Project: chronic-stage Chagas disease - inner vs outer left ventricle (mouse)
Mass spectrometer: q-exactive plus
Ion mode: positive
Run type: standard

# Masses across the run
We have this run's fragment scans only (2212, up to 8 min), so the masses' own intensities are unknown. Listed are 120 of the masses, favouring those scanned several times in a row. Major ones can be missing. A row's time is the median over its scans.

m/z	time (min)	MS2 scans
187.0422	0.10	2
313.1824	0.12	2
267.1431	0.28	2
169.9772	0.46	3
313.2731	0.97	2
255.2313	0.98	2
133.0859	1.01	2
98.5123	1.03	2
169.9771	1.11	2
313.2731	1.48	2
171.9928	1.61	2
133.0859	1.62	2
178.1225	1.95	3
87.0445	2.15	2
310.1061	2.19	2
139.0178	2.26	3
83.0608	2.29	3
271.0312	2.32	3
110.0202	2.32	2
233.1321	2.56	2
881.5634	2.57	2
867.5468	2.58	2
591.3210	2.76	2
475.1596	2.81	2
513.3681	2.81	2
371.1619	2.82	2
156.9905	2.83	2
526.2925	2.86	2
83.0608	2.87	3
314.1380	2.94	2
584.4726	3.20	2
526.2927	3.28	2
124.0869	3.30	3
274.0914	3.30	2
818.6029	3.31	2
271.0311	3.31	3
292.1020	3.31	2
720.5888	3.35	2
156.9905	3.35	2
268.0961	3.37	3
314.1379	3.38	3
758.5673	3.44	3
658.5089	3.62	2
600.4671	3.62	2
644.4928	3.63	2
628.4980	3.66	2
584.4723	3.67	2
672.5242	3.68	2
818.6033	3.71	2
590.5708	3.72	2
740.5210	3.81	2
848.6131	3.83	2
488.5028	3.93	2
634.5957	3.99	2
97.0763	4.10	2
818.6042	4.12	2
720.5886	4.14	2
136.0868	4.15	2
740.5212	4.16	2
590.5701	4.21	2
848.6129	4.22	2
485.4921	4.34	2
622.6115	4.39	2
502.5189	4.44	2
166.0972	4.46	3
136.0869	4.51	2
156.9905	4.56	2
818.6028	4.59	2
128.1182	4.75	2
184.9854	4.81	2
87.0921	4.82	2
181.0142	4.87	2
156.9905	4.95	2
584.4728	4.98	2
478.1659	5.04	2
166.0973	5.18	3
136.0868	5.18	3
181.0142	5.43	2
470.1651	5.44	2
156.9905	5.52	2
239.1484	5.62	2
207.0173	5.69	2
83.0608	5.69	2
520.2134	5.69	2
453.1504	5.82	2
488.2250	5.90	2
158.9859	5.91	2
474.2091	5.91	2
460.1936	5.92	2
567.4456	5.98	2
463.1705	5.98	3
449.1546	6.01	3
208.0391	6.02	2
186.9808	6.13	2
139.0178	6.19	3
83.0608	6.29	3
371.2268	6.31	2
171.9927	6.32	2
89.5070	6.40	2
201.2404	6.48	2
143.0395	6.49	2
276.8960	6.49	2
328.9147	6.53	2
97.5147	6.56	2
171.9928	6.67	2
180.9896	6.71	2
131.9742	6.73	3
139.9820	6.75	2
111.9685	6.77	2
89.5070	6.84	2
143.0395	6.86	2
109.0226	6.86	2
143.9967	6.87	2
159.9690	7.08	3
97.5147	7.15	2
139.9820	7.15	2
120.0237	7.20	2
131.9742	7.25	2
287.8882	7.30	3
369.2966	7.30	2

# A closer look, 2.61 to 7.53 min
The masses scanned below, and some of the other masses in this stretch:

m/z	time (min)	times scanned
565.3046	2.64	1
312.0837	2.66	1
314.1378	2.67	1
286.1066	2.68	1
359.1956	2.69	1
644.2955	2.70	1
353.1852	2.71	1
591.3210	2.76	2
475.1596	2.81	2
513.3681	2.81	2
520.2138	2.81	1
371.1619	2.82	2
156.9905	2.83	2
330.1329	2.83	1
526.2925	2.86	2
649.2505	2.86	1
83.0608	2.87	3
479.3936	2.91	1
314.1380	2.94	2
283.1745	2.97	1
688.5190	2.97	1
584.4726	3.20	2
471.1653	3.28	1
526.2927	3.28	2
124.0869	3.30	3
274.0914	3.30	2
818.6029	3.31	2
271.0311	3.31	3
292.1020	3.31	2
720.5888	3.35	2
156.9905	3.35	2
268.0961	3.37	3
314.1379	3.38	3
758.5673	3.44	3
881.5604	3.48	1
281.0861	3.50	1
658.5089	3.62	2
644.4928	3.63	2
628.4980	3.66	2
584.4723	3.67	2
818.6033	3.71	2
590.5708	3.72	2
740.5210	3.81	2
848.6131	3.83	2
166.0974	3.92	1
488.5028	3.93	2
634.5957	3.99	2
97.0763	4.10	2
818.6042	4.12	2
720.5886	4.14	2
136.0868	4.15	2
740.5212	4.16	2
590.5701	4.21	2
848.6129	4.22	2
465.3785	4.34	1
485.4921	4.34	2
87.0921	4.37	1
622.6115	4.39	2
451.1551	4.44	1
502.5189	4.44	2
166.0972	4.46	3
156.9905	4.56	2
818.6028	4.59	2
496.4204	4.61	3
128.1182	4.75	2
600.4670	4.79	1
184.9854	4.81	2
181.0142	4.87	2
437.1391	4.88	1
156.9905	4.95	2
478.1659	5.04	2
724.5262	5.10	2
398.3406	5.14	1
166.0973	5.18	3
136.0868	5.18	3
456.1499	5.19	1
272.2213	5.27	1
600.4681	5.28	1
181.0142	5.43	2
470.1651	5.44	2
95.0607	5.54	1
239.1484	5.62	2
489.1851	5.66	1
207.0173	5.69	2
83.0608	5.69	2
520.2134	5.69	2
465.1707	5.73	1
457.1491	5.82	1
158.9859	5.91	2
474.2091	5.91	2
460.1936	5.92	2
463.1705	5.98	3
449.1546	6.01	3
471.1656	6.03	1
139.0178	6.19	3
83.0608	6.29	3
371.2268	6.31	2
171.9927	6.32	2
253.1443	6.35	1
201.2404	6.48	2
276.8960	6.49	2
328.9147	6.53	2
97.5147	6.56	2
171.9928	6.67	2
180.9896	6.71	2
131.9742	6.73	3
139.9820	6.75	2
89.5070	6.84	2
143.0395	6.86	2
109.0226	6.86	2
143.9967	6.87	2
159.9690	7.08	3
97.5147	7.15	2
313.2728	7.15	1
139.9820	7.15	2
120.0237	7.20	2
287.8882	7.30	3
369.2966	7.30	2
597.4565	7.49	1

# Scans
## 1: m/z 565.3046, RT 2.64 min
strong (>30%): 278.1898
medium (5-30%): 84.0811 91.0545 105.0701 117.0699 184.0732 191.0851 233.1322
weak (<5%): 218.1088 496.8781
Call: Small ions: 117.0699 C9H9+, 105.0701 C8H9+, 91.0545 C7H7+, 84.0811 C5H10N+. Candidate ion formulas, none certain: C36H41N2O4+ 0.34. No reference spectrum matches.

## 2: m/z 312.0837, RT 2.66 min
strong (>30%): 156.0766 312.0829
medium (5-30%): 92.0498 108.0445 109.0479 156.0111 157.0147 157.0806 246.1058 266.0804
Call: Neutral losses: CH2O2 to 266.0804. Small ions: 156.0766 C6H10N3O2+, 108.0445 C6H6NO+, 92.0498 C6H6N+. No formula scored well. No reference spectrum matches.

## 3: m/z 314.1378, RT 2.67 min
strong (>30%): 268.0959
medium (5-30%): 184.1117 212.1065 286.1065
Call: [M+H]+ of C18H19NO4: Coumarin 314, CCOC(=O)c1cc2cc3c4c(c2oc1=O)CCCN4CCC3.

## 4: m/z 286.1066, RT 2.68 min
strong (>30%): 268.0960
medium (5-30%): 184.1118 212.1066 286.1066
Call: The ion is C16H16NO4+.

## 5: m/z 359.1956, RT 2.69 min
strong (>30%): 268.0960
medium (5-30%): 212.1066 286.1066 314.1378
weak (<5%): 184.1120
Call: Tentative composition C20H27N2O4+. Much of the strong signal is not assigned to this ion.

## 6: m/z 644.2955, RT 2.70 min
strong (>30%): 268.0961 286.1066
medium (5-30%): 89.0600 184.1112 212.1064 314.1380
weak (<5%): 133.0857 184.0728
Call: Comes out with scan 3, and together they fit one molecule, C18H19NO4, as [M+H]+ there and [2M+NH4]+ here. Likely Coumarin 314, CCOC(=O)c1cc2cc3c4c(c2oc1=O)CCCN4CCC3 (C18H19NO4, [2M+NH4]+). Likely class: Coumarins and derivatives. Another ion of the same compound would help confirm this.
Fragment ions: 212.1064 C14H14NO+; 268.0961 C16H14NO3+ from *C(=O)c1cc2cc3c4c(c2oc1=O)CCCN4CCC3; 314.1380 C18H20NO4+

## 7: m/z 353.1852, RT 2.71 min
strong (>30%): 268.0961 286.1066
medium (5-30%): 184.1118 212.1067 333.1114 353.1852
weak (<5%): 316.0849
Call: The ion is C21H25N2O3+.

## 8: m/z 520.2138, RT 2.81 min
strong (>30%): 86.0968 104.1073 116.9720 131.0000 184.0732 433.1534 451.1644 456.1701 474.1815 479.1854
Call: Small ions: 104.1073 C5H14NO+, 86.0968 C5H12N+. No formula scored well. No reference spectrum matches.

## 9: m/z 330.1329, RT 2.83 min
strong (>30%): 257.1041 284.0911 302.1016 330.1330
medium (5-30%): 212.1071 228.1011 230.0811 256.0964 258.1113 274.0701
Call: Neutral losses: C2H4 to 302.1016, C2H6O to 284.0911. Candidate ion formulas, none certain: C18H20NO5+ 0.84. The first would be C18H19NO5 as [M+H]+. Assuming C18H20NO5+: assigned ions: 302.1016 C16H16NO5+, 284.0911 C16H14NO4+, 256.0964 C15H14NO3+, 230.0811 C13H12NO3+, 212.1071 C14H14NO+. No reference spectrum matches.

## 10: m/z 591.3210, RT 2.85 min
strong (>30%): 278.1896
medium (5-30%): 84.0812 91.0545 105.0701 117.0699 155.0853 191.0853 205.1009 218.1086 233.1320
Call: Tentative composition C38H43N2O4+.
Fragment ions: 84.0812 C5H10N+; 91.0545 C7H7+; 105.0701 C8H9+; 117.0699 C9H9+; 155.0853 C12H11+; 191.0853 C15H11+; 205.1009 C16H13+; 233.1320 C18H17+; 278.1896 C20H24N+

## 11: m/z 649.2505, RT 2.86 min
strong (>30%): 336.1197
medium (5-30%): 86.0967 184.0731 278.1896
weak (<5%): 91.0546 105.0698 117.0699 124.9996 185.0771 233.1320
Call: Likely Coumarin 314, CCOC(=O)c1cc2cc3c4c(c2oc1=O)CCCN4CCC3 (C18H19NO4, [2M+Na]+). Likely class: Coumarins and derivatives. Another ion of the same compound would help confirm this.
Fragment ions: 86.0967 C5H12N+; 91.0546 C7H7+ benzyl/tropylium; 278.1896 C20H24N+; 336.1197 C18H19NNaO4+

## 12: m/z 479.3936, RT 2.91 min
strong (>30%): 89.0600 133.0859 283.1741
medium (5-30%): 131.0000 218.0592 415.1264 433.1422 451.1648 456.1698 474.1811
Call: Ion C26H55O7+, likely [M+H]+ of C26H54O7; structure open.

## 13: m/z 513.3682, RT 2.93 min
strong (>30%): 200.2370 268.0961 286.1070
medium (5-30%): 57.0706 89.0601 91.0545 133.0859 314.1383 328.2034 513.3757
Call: Small ions: 133.0859 C6H13O3+, 91.0545 C7H7+, 89.0601 C4H9O2+. No formula scored well. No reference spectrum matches.

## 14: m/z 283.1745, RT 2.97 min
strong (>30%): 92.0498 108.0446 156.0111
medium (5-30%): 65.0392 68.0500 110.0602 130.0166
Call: The ion is C12H27O7+. This scan alone may not settle the call. Much of the strong signal is not assigned to this ion.

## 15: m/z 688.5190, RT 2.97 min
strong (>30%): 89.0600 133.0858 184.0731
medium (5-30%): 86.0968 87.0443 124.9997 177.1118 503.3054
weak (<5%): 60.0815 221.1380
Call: Small ions: 133.0858 C6H13O3+, 89.0600 C4H9O2+, 87.0443 C4H7O2+, 86.0968 C5H12N+. No formula scored well. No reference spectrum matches.

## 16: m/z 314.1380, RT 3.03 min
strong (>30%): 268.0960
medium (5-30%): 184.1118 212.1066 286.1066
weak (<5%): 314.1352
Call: Elutes with scan 11, and the two masses fit one molecule, C18H19NO4, as [2M+Na]+ there and [M+H]+ here. [M+H]+ of C18H19NO4: Coumarin 314, CCOC(=O)c1cc2cc3c4c(c2oc1=O)CCCN4CCC3.

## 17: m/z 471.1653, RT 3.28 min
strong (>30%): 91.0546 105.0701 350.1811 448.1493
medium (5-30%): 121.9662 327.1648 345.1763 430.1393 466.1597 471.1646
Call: Small ions: 105.0701 C8H9+, 91.0546 C7H7+. No formula scored well. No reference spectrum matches.

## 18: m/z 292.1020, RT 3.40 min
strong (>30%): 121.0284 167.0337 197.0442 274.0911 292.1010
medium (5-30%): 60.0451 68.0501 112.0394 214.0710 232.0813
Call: Tentatively N-acetylneuraminate, CC(=O)NC1C(O)CC(O)(C(=O)O)OC1C(O)C(O)CO (C11H19NO9, [M+H-H2O]+). Likely class: Organooxygen compounds.
Fragment ions: 60.0451 C2H6NO+; 68.0501 C4H6N+; 112.0394 C5H6NO2+ (loss of C6H12O6); 121.0284 C7H5O2+; 167.0337 C8H7O4+; 197.0442 C9H9O5+; 214.0710 C9H12NO5+ (loss of C2H6O3); 232.0813 C9H14NO6+ (loss of C2H4O2); 292.1010 precursor
Ranked candidates: 0.52 N-acetylneuraminate, CC(=O)NC1C(O)CC(O)(C(=O)O)OC1C(O)C(O)CO as [M+H-H2O]+; 0.15 5-N-Acetyl-2-deoxy-2,3-didehydro-neuraminic acid, CC(=O)NC1C(O)C=C(C(=O)O)OC1C(O)C(O)CO as [M+H]+; 0.05 CC(=O)NC1C(O)CC2(O)OC1C(C(O)CO)OC2=O as [M+H]+; 0.05 CC(=O)NC1C2CC(O)(OC1C(O)C(O)CO)C(=O)O2 as [M+H]+; 0.05 CC(=O)NC(C(O)C(O)CO)C1OC(O)(C(=O)O)CC1O as [M+H-H2O]+; 0.18 none of these

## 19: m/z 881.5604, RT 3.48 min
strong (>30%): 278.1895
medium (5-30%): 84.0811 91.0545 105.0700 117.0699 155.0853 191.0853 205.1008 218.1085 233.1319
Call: Small ions: 155.0853 C12H11+, 117.0699 C9H9+, 105.0700 C8H9+, 91.0545 C7H7+, 84.0811 C5H10N+. No formula scored well. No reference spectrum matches.

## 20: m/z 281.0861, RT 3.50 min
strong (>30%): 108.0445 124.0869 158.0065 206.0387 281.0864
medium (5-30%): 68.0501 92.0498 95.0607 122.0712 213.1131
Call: Small ions: 124.0869 C6H10N3+, 122.0712 C6H8N3+, 95.0607 C5H7N2+, 68.0501 C4H6N+. No formula scored well. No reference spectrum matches.

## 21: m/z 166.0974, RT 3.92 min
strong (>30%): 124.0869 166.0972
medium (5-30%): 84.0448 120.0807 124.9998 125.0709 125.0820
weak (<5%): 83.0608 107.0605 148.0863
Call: Ion C8H12N3O+, likely [M+H]+ of C8H11N3O; structure open.
Fragment ions: 83.0608 C4H7N2+ (loss of C4H5NO); 84.0448 C4H6NO+ (loss of C4H6N2); 107.0605 C6H7N2+ (loss of C2H5NO); 124.0869 C6H10N3+ (loss of C2H2O); 125.0709 C6H9N2O+ (loss of C2H3N); 166.0972 precursor

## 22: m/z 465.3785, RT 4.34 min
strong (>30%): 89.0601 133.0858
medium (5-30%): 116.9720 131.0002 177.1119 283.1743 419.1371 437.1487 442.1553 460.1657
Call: Tentative composition C25H53O7+. Another ion of the same compound would help confirm this.

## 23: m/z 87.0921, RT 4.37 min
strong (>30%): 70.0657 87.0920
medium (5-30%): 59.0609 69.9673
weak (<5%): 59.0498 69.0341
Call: Ion C4H11N2+, likely [M+H]+ of C4H10N2; structure open.
Fragment ions: 59.0609 C2H7N2+ (loss of C2H4); 70.0657 C4H8N+ (loss of NH3); 87.0920 precursor

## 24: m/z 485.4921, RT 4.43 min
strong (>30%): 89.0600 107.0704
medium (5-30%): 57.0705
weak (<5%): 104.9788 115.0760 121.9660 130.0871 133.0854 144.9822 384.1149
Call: Candidate ion formulas, none certain: C31H65O3+ 0.85. The first would be C31H64O3 as [M+H]+. Assuming C31H65O3+: assigned product ions: 107.0704 C4H11O3+, 57.0705 C4H9+. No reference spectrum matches.

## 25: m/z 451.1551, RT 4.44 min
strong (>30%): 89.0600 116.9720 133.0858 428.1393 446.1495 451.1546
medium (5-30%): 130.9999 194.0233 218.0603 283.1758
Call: Small ions: 133.0858 C6H13O3+, 89.0600 C4H9O2+. No formula scored well. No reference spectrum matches.

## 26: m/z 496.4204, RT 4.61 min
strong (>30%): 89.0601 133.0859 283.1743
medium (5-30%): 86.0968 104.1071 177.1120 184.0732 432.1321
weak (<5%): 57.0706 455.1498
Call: Ion C26H58NO7+, likely [M+NH4]+ of C26H54O7; structure open.
Fragment ions: 57.0706 C4H9+; 283.1743 C12H27O7+

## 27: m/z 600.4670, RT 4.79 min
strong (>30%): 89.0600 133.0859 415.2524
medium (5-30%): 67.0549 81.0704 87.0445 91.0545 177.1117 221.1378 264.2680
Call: Likely Polidocanol, CCCCCCCCCCCCOCCOCCOCCOCCOCCOCCOCCOCCOCCO or a close isomer (C30H62O10, [M+NH4]+). Likely class: Organooxygen compounds.
Fragment ions: 67.0549 C5H7+; 81.0704 C6H9+; 87.0445 C4H7O2+; 89.0600 C4H9O2+; 91.0545 C7H7+; 133.0859 C6H13O3+; 177.1117 C8H17O4+; 221.1378 C10H21O5+; 264.2680 C18H34N+

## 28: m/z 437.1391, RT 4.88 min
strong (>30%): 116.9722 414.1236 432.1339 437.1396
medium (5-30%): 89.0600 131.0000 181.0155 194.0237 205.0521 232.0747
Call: Small ions: 89.0600 C4H9O2+. No formula scored well. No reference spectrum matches.

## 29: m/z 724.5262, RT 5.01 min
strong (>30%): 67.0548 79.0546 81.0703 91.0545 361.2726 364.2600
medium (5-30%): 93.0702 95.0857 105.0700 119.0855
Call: The ion is C41H75NO7P+. Likely class: Glycerophospholipids.
Fragment ions: 67.0548 C5H7+; 79.0546 C6H7+; 81.0703 C6H9+; 91.0545 C7H7+; 93.0702 C7H9+; 95.0857 C7H11+; 105.0700 C8H9+; 119.0855 C9H11+; 364.2600 C22H36O4+•

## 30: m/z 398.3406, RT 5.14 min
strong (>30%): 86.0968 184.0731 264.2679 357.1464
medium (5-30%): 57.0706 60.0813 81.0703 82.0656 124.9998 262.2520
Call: Small ions: 86.0968 C5H12N+, 82.0656 C5H8N+, 81.0703 C6H9+, 60.0813 C3H10N+, 57.0706 C4H9+. No formula scored well. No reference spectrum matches.

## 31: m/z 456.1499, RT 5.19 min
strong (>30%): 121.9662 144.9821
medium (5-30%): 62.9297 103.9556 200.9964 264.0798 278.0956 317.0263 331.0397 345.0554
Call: No formula scored well. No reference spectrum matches.

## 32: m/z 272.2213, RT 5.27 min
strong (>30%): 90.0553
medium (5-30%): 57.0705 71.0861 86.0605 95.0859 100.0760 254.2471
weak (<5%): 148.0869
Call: A weak lead: FA 12:0 amide of alanine, C15H29NO3, [M+H]+.
Fragment ions: 57.0705 C4H9+; 71.0861 C5H11+; 86.0605 C4H8NO+ (loss of C11H22O2); 90.0553 C3H8NO2+ (loss of C12H22O); 95.0859 C7H11+ (loss of C8H19NO3); 100.0760 C5H10NO+ (loss of C10H20O2)

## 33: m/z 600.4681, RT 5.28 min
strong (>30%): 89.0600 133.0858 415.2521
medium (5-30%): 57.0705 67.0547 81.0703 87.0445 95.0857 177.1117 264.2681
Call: Likely Polidocanol, CCCCCCCCCCCCOCCOCCOCCOCCOCCOCCOCCOCCOCCO or a close isomer (C30H62O10, [M+NH4]+). Likely class: Organooxygen compounds.
Fragment ions: 57.0705 C4H9+; 67.0547 C5H7+; 81.0703 C6H9+; 87.0445 C4H7O2+; 89.0600 C4H9O2+; 95.0857 C7H11+; 133.0858 C6H13O3+; 177.1117 C8H17O4+; 264.2681 C18H34N+

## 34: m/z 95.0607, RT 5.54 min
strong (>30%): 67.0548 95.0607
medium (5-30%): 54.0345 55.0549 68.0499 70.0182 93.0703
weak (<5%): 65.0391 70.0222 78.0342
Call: The ion is C5H7N2+.

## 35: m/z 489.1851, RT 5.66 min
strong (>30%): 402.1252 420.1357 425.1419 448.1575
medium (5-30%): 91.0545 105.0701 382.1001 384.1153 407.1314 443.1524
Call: Small ions: 105.0701 C8H9+, 91.0545 C7H7+. No formula scored well. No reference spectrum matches.

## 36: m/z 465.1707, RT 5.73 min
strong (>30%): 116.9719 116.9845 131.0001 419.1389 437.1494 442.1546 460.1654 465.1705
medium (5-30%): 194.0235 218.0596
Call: No formula scored well. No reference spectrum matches.

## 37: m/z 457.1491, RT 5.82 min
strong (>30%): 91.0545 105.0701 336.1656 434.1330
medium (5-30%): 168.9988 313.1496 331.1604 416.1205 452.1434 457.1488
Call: Small ions: 105.0701 C8H9+, 91.0545 C7H7+. No formula scored well. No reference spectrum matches.

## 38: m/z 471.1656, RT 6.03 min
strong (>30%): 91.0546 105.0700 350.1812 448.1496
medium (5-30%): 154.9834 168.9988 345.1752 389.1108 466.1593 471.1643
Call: Small ions: 105.0700 C8H9+, 91.0546 C7H7+. No formula scored well. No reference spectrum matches.

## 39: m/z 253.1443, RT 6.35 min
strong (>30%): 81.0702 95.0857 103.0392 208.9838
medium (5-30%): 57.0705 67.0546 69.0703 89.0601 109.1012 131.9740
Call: Tentative composition C15H17N4+. This spectrum alone may not be enough to confirm it.

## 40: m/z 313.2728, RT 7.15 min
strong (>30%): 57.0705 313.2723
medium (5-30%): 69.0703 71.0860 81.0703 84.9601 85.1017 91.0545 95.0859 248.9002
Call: A weak lead: MG 16:0, C19H38O4, [M+H-H2O]+.
Fragment ions: 57.0705 C4H9+; 69.0703 C5H9+; 71.0860 C5H11+; 81.0703 C6H9+; 85.1017 C6H13+; 91.0545 C7H7+; 95.0859 C7H11+; 313.2723 precursor

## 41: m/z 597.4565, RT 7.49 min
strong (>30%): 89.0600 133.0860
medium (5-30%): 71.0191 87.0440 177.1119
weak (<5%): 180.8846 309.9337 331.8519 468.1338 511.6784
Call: Ion C31H65O10+, likely [M+H]+ of C31H64O10; structure open.
Fragment ions: 87.0440 C4H7O2+; 89.0600 C4H9O2+; 133.0860 C6H13O3+; 177.1119 C8H17O4+
Ranked candidates for C31H64O10 [M+H]+: 0.15 CCCCCCCCCCCCCOCCOCCOCCOCCOCCOCCOCCOCCOCCO; 0.85 none of these

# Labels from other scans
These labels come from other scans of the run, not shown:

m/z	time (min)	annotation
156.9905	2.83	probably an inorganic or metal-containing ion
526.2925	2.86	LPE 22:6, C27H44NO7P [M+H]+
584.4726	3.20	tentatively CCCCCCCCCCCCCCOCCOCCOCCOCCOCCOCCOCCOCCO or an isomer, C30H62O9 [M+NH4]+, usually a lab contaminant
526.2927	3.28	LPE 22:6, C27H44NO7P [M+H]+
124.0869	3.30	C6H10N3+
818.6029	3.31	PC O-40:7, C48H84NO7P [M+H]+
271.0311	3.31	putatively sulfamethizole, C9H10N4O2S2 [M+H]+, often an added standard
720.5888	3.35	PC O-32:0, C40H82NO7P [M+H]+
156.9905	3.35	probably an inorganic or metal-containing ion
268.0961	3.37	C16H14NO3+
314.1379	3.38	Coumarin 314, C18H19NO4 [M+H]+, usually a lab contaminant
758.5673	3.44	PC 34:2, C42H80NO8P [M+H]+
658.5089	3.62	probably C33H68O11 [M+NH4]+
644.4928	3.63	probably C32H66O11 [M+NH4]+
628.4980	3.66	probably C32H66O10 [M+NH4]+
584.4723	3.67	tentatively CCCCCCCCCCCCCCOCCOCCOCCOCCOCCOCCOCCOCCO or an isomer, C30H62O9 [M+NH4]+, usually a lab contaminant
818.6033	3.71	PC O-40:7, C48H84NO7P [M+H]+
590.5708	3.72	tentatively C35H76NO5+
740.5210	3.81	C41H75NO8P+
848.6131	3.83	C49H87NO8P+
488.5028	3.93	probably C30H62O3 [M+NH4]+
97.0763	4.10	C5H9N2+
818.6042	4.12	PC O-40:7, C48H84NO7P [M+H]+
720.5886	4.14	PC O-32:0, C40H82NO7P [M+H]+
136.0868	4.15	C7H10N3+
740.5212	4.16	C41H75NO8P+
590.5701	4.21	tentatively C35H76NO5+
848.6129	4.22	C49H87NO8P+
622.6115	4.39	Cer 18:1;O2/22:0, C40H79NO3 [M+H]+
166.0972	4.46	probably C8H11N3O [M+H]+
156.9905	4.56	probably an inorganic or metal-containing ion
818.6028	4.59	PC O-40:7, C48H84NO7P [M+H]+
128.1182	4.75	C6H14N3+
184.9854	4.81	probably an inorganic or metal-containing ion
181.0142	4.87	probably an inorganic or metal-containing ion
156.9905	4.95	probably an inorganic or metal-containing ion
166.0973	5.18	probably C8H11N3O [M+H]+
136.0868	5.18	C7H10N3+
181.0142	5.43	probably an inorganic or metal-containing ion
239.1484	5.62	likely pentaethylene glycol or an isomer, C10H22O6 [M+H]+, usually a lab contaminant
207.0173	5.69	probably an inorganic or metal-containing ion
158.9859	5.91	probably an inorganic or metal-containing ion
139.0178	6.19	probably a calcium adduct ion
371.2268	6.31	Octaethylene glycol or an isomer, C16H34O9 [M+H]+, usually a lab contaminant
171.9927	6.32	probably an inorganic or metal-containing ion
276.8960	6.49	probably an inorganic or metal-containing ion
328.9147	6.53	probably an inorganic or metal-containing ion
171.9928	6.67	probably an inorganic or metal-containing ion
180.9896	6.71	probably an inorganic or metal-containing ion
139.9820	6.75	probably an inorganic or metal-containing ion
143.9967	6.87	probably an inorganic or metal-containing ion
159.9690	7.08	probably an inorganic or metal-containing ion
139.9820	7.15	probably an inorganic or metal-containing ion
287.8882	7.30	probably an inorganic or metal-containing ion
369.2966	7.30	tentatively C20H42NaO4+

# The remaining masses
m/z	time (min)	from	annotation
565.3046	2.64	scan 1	unknown
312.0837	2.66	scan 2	unknown
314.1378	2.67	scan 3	likely Coumarin 314, C18H19NO4 [M+H]+, usually a lab contaminant
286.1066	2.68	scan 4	probably C16H16NO4+
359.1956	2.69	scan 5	tentatively C20H27N2O4+ (the spectrum may be mixed)
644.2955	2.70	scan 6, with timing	probably [2M+NH4]+ of the molecule that gives 314.1378 (likely Coumarin 314), usually a lab contaminant
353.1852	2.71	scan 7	probably C21H25N2O3+
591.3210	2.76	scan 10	tentatively C38H43N2O4+
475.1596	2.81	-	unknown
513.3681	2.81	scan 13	unknown
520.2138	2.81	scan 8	unknown
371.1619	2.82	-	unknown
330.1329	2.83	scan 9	unknown
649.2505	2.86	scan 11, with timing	probably [2M+Na]+ of the molecule that gives 314.1380 (likely Coumarin 314), usually a lab contaminant
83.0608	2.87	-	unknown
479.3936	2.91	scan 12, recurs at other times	probably C26H54O7 [M+H]+ (perhaps background, or a peak's tail)
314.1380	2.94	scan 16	likely Coumarin 314, C18H19NO4 [M+H]+, usually a lab contaminant
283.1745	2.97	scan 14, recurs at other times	probably C12H27O7+ (the spectrum may be mixed) (perhaps background, or a peak's tail)
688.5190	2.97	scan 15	unknown
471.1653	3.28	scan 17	unknown
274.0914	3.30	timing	probably [M+H-2H2O]+ of the molecule that gives 292.1020 (tentatively N-acetylneuraminate)
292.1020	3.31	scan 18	tentatively N-acetylneuraminate, C11H19NO9 [M+H-H2O]+
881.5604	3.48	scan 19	unknown
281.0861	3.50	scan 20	unknown
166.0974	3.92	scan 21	probably C8H11N3O [M+H]+
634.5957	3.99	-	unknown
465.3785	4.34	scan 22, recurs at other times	tentatively C25H53O7+ (perhaps background, or a peak's tail)
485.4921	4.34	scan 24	unknown
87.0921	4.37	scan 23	probably C4H10N2 [M+H]+
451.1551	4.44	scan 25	unknown
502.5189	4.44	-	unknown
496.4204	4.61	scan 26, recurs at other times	probably C26H54O7 [M+NH4]+ (perhaps background, or a peak's tail)
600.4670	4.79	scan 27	likely Polidocanol or an isomer, C30H62O10 [M+NH4]+, usually a lab contaminant
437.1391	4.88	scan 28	unknown
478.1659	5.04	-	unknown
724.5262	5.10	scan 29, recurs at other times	C41H75NO7P+ (perhaps background, or a peak's tail)
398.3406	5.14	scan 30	unknown
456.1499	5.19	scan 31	unknown
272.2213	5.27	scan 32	tentatively FA 12:0 amide of alanine, C15H29NO3 [M+H]+
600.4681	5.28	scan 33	likely Polidocanol or an isomer, C30H62O10 [M+NH4]+, usually a lab contaminant
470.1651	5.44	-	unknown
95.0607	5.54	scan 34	probably C5H7N2+
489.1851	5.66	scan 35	unknown
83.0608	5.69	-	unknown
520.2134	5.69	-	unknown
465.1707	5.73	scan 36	unknown
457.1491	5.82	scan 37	unknown
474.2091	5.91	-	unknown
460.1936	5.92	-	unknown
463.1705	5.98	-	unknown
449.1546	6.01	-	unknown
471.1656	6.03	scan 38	unknown
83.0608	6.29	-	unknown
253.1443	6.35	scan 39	tentatively C15H17N4+
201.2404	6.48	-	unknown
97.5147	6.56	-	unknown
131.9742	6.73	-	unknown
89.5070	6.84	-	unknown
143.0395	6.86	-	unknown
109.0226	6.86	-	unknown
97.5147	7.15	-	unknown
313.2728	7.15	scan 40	tentatively MG 16:0, C19H38O4 [M+H-H2O]+
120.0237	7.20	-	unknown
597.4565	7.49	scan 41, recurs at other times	probably C31H64O10 [M+H]+ (perhaps background, or a peak's tail)

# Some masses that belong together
- At 2.67 min, 2 masses probably come from one molecule, likely Coumarin 314 (C18H19NO4), usually a lab contaminant: 314.1378 [M+H]+ and 644.2955 [2M+NH4]+.
- At 2.94 min, 2 masses probably come from one molecule, likely Coumarin 314 (C18H19NO4), usually a lab contaminant: 314.1380 [M+H]+ and 649.2505 [2M+Na]+.
- At 3.31 min, 2 masses probably come from one molecule, tentatively N-acetylneuraminate (C11H19NO9): 292.1020 [M+H-H2O]+ and 274.0914 [M+H-2H2O]+.